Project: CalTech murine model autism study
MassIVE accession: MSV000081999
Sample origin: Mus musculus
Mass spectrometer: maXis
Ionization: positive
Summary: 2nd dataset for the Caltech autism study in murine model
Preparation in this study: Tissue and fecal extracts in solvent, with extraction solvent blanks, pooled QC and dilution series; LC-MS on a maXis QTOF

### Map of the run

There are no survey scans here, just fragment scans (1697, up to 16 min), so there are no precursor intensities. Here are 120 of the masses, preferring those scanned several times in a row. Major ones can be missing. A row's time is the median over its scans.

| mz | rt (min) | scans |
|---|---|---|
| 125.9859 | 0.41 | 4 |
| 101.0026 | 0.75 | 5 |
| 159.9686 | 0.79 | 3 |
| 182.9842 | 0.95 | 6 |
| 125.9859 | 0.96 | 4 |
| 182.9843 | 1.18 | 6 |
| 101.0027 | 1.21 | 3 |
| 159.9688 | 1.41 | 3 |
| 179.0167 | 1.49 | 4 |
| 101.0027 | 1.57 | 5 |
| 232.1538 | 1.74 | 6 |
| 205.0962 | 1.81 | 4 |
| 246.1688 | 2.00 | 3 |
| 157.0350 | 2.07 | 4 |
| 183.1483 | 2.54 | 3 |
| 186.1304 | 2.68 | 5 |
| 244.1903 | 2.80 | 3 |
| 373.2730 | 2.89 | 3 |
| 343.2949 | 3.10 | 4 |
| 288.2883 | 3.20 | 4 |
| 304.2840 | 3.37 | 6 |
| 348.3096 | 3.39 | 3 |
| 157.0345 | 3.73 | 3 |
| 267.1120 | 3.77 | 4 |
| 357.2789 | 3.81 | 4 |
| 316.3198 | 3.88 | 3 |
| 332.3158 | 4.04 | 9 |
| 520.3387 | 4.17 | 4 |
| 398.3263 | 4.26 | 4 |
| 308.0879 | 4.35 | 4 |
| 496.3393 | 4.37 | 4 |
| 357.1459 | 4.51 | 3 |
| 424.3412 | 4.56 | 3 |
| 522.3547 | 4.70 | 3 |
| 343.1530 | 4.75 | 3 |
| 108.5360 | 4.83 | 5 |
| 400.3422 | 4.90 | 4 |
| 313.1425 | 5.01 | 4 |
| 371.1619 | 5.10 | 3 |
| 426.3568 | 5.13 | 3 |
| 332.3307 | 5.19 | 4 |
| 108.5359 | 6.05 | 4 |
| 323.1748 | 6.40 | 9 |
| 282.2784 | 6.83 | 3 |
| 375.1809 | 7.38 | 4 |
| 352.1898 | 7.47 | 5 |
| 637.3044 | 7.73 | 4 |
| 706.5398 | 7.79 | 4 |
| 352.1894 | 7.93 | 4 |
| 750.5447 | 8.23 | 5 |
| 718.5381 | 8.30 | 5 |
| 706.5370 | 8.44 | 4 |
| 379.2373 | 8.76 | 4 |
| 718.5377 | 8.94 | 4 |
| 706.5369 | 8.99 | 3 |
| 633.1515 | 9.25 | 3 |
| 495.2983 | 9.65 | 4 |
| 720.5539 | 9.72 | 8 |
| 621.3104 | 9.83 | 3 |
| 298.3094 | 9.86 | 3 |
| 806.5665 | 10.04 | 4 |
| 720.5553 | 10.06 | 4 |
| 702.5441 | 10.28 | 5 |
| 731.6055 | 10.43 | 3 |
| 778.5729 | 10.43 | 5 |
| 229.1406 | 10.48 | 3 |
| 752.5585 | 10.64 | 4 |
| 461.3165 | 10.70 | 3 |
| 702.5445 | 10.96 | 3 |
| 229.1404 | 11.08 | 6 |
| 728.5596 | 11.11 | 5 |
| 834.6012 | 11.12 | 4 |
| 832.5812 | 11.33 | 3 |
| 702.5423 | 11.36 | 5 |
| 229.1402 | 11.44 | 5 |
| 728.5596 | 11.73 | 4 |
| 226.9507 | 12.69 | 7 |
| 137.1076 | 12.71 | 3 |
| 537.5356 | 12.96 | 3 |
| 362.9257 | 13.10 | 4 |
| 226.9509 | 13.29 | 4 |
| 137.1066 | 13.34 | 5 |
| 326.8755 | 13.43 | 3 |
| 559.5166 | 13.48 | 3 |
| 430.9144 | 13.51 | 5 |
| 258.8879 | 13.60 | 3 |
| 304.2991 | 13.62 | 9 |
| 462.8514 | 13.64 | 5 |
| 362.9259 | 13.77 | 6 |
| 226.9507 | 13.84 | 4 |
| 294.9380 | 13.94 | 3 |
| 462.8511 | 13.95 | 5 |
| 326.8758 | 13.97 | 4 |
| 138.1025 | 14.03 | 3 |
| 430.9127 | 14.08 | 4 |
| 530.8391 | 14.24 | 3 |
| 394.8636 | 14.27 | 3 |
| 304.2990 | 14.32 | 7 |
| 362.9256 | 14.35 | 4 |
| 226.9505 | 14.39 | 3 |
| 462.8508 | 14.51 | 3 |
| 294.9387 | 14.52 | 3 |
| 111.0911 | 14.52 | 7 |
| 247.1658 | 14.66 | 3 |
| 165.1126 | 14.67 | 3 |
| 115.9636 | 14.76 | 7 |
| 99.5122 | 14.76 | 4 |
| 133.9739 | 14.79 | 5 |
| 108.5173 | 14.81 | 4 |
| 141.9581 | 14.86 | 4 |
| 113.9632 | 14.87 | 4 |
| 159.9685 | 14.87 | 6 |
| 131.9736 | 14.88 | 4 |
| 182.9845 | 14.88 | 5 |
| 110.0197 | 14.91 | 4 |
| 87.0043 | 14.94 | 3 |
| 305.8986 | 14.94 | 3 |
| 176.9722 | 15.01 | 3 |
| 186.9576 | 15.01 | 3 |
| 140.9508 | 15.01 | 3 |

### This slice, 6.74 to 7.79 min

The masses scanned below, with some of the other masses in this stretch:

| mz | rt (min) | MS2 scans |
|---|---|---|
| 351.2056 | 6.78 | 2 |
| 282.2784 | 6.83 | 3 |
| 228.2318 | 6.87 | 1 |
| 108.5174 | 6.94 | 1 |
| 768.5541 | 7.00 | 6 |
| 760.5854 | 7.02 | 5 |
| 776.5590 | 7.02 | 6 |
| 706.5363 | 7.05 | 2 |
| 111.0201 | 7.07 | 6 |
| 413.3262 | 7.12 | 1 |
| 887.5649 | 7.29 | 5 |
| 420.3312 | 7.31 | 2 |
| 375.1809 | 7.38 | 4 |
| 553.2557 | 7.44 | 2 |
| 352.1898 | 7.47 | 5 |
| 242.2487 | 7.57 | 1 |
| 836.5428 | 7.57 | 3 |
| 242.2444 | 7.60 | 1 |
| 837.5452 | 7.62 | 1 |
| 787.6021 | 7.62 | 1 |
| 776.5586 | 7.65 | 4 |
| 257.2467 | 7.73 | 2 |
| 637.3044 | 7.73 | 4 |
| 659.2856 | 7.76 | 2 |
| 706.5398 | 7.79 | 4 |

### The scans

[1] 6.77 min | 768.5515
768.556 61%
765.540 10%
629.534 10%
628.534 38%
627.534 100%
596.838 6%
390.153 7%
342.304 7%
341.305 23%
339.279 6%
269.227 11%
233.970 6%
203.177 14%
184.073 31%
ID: The ion is C43H79NO8P+. (p = 0.98). Class: Glycerophospholipids.
Peak formulas, by exact mass: 184.073 = C5H15NO4P+; 269.227 = C20H29+; 341.305 = C21H41O3+; 627.534 = C41H71O4+; 768.556 = C43H79NO8P+ precursor

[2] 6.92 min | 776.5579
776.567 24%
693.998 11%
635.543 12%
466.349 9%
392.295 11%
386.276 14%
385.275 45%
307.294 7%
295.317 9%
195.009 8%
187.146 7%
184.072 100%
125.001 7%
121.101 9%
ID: Best ion formula, uncertain: C45H79NO7P+. (p = 0.78). Class: Glycerophospholipids.
Peak formulas, by exact mass: 121.101 = C9H13+; 184.072 = C5H15NO4P+; 187.146 = C14H19+; 392.295 = C27H38NO+; 635.543 = C43H71O3+

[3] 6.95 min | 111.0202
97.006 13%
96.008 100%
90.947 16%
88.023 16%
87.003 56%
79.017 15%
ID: Best ion formula, uncertain: C2H8O3P+. This scan alone may not settle the call. Some main peaks are unassigned, so the spectrum may be mixed.

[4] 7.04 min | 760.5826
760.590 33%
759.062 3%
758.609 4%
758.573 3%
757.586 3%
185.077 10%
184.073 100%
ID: PC 34:1, C42H82NO8P, [M+H]+; phosphatidylcholine by its class-specific fragments.
Peak formulas, by exact mass: 184.073 = C5H15NO4P+; 760.590 = C42H83NO8P+ precursor

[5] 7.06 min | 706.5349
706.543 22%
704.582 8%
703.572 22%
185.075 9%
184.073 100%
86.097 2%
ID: Level 3: PC 30:0 | C38H76NO8P | [M+H]+.
Peak formulas, by exact mass: 184.073 = C5H15NO4P+; 706.543 = C38H77NO8P+ precursor

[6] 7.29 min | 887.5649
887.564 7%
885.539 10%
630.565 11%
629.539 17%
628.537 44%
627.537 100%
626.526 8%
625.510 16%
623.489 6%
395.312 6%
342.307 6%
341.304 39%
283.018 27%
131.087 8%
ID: Ion C47H84O13P+, likely [M+H]+ of C47H83O13P; structure open. (p = 0.77). Class: Glycerophospholipids. This scan alone may not settle the call.
Peak formulas, by exact mass: 341.304 = C21H41O3+; 395.312 = C24H43O4+; 623.489 = C37H67O7+; 627.537 = C41H71O4+; 887.564 = C47H84O13P+ precursor

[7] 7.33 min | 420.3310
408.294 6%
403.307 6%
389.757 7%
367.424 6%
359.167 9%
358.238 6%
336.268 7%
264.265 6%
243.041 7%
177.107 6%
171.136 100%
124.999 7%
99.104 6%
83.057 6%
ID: Tentatively Triethylene glycol bis(2-ethylhexanoate), CCCCC(CC)C(=O)OCCOCCOCCOC(=O)C(CC)CCCC (C22H42O6, [M+NH4]+). (p = 0.52).
Peak formulas, by exact mass: 171.136 = C10H19O2+; 403.307 = C22H43O6+ (NH3 lost)
Structure candidates for C22H42O6 [M+NH4]+, most likely first: Triethylene glycol bis(2-ethylhexanoate), CCCCC(CC)C(=O)OCCOCCOCCOC(=O)C(CC)CCCC: 52%; 2-[2-(2-octanoyloxyethoxy)ethoxy]ethyl octanoate, CCCCCCCC(=O)OCCOCCOCCOC(=O)CCCCCCC: 4%; 2-[2-[2-(2-ethylhexanoyloxy)ethoxy]ethoxy]ethyl octanoate, CCCCCCCC(=O)OCCOCCOCCOC(=O)C(CC)CCCC: 3%; none of these: 41%

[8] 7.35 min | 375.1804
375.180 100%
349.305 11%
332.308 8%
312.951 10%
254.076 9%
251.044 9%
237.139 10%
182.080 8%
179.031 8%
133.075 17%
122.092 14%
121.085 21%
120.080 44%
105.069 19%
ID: Best ion formula, uncertain: C22H23N4O2+. (p = 0.57).
Peak formulas, by exact mass: 105.069 = C8H9+; 120.080 = C8H10N+; 122.092 = C3H12N3O2+; 133.075 = C8H9N2+; 237.139 = C16H17N2+; 375.180 = C22H23N4O2+ precursor
Structure candidates for C22H22N4O2 [M+H]+, most likely first: Cc1ccc(N=Nc2cc(N=Nc3ccc(C)c(C)c3)c(O)cc2O)c(C)c1: 20%; 4,6-bis[(2,4-dimethylphenyl)diazenyl]benzene-1,3-diol, Cc1ccc(N=Nc2cc(N=Nc3ccc(C)cc3C)c(O)cc2O)c(C)c1: 17%; none of these: 63%

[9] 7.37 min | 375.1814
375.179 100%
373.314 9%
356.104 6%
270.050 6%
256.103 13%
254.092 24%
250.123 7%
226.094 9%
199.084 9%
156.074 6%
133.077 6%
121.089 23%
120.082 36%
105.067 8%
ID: Ion C22H23N4O2+, likely [M+H]+ of C22H22N4O2; structure open.

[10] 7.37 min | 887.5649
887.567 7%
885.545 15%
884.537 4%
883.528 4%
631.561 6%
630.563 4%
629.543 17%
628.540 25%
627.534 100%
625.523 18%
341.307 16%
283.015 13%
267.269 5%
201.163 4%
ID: Probably PI 38:4, C47H83O13P, as [M+H]+. (p = 0.74).
Peak formulas, by exact mass: 267.269 = C18H35O+; 283.015 = C15H8O4P+; 627.534 = C41H71O4+; 887.567 = C47H84O13P+ precursor

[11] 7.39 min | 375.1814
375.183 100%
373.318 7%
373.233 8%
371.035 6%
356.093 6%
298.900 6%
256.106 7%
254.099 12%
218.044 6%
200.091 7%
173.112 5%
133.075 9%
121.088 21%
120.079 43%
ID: Best ion formula, uncertain: C22H23N4O2+.

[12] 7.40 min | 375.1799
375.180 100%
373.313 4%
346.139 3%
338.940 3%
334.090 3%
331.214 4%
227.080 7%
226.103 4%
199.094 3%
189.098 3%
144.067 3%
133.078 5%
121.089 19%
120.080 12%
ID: Best ion formula, uncertain: C22H23N4O2+. (p = 0.57).
Peak formulas, by exact mass: 120.080 = C8H10N+; 227.080 = C13H11N2O2+; 375.180 = C22H23N4O2+ precursor
Structure candidates for C22H22N4O2 [M+H]+, most likely first: Cc1ccc(N=Nc2cc(N=Nc3ccc(C)c(C)c3)c(O)cc2O)c(C)c1: 18%; 4,6-bis[(2,4-dimethylphenyl)diazenyl]benzene-1,3-diol, Cc1ccc(N=Nc2cc(N=Nc3ccc(C)cc3C)c(O)cc2O)c(C)c1: 12%; none of these: 70%

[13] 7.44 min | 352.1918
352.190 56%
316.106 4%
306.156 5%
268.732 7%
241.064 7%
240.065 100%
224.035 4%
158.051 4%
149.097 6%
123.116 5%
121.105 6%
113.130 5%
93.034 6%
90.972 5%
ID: Best ion formula, uncertain: C22H26NO3+. (p = 0.80).
Peak formulas, by exact mass: 93.034 = C6H5O+; 123.116 = C9H15+; 240.065 = C14H10NO3+; 352.190 = C22H26NO3+ precursor

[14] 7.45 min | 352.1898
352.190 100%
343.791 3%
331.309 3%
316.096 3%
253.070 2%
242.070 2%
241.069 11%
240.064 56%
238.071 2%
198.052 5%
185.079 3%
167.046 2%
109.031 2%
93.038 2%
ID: Best ion formula, uncertain: C22H26NO3+. This scan alone may not settle the call. (p = 0.83).
Peak formulas, by exact mass: 240.064 = C14H10NO3+; 352.190 = C22H26NO3+ precursor

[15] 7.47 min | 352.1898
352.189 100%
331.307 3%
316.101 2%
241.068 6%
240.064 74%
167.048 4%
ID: Best ion formula, uncertain: C22H26NO3+. This scan alone may not settle the call. (p = 0.83).
Peak formulas, by exact mass: 167.048 = C12H7O+; 240.064 = C14H10NO3+; 352.189 = C22H26NO3+ precursor

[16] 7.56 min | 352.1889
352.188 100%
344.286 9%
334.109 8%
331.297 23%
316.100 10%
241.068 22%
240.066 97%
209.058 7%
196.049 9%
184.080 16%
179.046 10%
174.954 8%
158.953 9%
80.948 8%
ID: Best ion formula, uncertain: C22H26NO3+. This scan alone may not settle the call. (p = 0.83).
Peak formulas, by exact mass: 209.058 = C14H9O2+; 240.066 = C14H10NO3+; 352.188 = C22H26NO3+ precursor

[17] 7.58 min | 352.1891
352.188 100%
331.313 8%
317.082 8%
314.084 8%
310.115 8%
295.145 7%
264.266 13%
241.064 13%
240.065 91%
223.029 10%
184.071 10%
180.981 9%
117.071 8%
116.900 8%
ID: Best ion formula, uncertain: C22H26NO3+. (p = 0.85).
Peak formulas, by exact mass: 117.071 = C9H9+; 240.065 = C14H10NO3+; 352.188 = C22H26NO3+ precursor

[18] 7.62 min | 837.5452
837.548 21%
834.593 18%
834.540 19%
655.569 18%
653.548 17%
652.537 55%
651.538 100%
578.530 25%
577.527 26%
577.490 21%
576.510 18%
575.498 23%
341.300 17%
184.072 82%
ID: The ion is C46H79NO10P+. What was isolated is the M+1 isotope of that ion.

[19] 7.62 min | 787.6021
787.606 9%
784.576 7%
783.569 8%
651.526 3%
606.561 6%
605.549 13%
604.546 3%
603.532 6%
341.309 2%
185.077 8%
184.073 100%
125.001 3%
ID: Best ion formula, uncertain: C44H85NO8P+. What was isolated is the M+1 isotope of that ion. (p = 0.89)

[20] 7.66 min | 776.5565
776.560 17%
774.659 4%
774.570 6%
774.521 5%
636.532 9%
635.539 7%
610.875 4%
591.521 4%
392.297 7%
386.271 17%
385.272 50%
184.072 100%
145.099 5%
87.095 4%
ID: The ion is C45H79NO7P+. (p = 1.00). Class: Glycerophospholipids.
Peak formulas, by exact mass: 184.072 = C5H15NO4P+; 386.271 = C24H36NO3+; 635.539 = C43H71O3+; 776.560 = C45H79NO7P+ precursor

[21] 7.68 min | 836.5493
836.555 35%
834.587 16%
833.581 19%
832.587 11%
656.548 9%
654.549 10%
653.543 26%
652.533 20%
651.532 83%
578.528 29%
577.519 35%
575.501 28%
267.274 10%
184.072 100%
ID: Ion C46H79NO10P+, likely [M+H]+ of C46H78NO10P; structure open. (p = 0.87). Class: Glycerophospholipids. This scan alone may not settle the call.
Peak formulas, by exact mass: 184.072 = C5H15NO4P+; 575.501 = C37H67O4+; 577.519 = C37H69O4+

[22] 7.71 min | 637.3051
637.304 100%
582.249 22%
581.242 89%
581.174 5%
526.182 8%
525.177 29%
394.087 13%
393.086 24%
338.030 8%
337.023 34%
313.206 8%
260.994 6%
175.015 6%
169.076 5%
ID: Best ion formula, uncertain: C33H51O8P2+. (p = 0.58).
Peak formulas, by exact mass: 175.015 = C6H8O4P+; 393.086 = C15H23O8P2+; 525.177 = C25H35O8P2+; 581.242 = C29H43O8P2+ (C4H8 lost); 637.304 = C33H51O8P2+ precursor
Structure candidates for C33H50O8P2 [M+H]+, most likely first: CC(C)(C)c1ccc(OP2(=O)OCC3(CO2)COP(=O)(Oc2ccc(C(C)(C)C)cc2C(C)(C)C)OC3)c(C(C)(C)C)c1: 27%; none of these: 73%

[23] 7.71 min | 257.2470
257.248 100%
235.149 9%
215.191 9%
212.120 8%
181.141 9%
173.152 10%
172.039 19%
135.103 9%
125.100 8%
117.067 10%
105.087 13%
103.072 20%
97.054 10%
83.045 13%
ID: The ion is C16H33O2+. This scan alone may not settle the call.

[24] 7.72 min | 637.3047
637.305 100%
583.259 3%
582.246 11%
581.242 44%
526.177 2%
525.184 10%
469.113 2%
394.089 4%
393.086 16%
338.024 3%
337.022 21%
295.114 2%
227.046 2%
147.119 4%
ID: Best ion formula, uncertain: C33H51O8P2+. (p = 0.58).
Peak formulas, by exact mass: 295.114 = C22H15O+; 393.086 = C15H23O8P2+; 581.242 = C29H43O8P2+ (C4H8 lost); 583.259 = C29H45O8P2+ (C4H6 lost); 637.305 = C33H51O8P2+ precursor
Structure candidates for C33H50O8P2 [M+H]+, most likely first: CC(C)(C)c1ccc(OP2(=O)OCC3(CO2)COP(=O)(Oc2ccc(C(C)(C)C)cc2C(C)(C)C)OC3)c(C(C)(C)C)c1: 28%; none of these: 72%

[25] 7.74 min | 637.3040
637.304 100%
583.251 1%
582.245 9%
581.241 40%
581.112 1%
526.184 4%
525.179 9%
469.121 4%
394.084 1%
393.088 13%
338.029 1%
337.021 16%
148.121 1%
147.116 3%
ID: Best ion formula, uncertain: C33H51O8P2+. (p = 0.58).
Peak formulas, by exact mass: 147.116 = C11H15+; 393.088 = C15H23O8P2+; 525.179 = C25H35O8P2+; 581.241 = C29H43O8P2+ (C4H8 lost); 637.304 = C33H51O8P2+ precursor
Structure candidates for C33H50O8P2 [M+H]+, most likely first: CC(C)(C)c1ccc(OP2(=O)OCC3(CO2)COP(=O)(Oc2ccc(C(C)(C)C)cc2C(C)(C)C)OC3)c(C(C)(C)C)c1: 28%; none of these: 72%

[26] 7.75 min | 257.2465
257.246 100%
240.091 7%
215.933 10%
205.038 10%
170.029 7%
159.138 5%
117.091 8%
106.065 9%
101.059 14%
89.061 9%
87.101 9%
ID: Tentatively Ethyl myristate, CCCCCCCCCCCCCC(=O)OCC or a related isomer (C16H32O2, [M+H]+).

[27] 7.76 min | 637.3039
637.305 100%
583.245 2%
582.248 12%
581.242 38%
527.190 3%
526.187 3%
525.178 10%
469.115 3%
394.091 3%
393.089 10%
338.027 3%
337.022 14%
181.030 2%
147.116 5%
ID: Best ion formula, uncertain: C33H51O8P2+. (p = 0.58).
Peak formulas, by exact mass: 147.116 = C11H15+; 337.022 = C11H15O8P2+; 469.115 = C21H27O8P2+; 525.178 = C25H35O8P2+; 581.242 = C29H43O8P2+ (C4H8 lost); 637.305 = C33H51O8P2+ precursor
Structure candidates for C33H50O8P2 [M+H]+, most likely first: CC(C)(C)c1ccc(OP2(=O)OCC3(CO2)COP(=O)(Oc2ccc(C(C)(C)C)cc2C(C)(C)C)OC3)c(C(C)(C)C)c1: 28%; none of these: 72%

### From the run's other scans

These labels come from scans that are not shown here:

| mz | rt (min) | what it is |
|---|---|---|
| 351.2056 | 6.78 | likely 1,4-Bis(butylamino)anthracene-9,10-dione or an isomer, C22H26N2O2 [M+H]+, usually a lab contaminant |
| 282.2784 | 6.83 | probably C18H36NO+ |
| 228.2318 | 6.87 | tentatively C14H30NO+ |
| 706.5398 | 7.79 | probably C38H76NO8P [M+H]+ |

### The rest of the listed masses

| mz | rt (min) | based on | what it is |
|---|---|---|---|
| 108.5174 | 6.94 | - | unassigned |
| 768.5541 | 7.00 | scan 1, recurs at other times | C43H79NO8P+ (perhaps background, or a peak's tail) |
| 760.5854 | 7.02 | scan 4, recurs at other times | PC 34:1, C42H82NO8P [M+H]+ (perhaps background, or a peak's tail) |
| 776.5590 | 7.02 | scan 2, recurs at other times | tentatively C45H79NO7P+ (perhaps background, or a peak's tail) |
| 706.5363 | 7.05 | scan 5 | PC 30:0, C38H76NO8P [M+H]+ |
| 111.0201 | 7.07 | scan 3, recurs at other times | tentatively C2H8O3P+ (the spectrum may be mixed) (perhaps background, or a peak's tail) |
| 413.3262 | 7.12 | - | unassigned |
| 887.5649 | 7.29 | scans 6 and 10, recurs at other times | likely PI 38:4, C47H83O13P [M+H]+ (perhaps background, or a peak's tail) |
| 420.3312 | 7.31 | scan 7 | tentatively Triethylene glycol bis(2-ethylhexanoate), C22H42O6 [M+NH4]+, usually a lab contaminant |
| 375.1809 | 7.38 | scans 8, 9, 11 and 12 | probably C22H22N4O2 [M+H]+ |
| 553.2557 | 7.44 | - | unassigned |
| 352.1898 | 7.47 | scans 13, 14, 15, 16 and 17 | tentatively C22H26NO3+ |
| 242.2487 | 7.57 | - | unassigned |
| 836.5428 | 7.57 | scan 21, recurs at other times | probably C46H78NO10P [M+H]+ (perhaps background, or a peak's tail) |
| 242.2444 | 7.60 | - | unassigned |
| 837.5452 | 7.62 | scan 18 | perhaps an isotope peak of C46H79NO10P+ |
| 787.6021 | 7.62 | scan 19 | perhaps an isotope peak of C44H85NO8P+ |
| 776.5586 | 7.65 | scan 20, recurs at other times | C45H79NO7P+ (perhaps background, or a peak's tail) |
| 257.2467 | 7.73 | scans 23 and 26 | tentatively Ethyl myristate or an isomer, C16H32O2 [M+H]+ |
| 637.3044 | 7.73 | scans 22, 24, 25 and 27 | tentatively C33H51O8P2+ |
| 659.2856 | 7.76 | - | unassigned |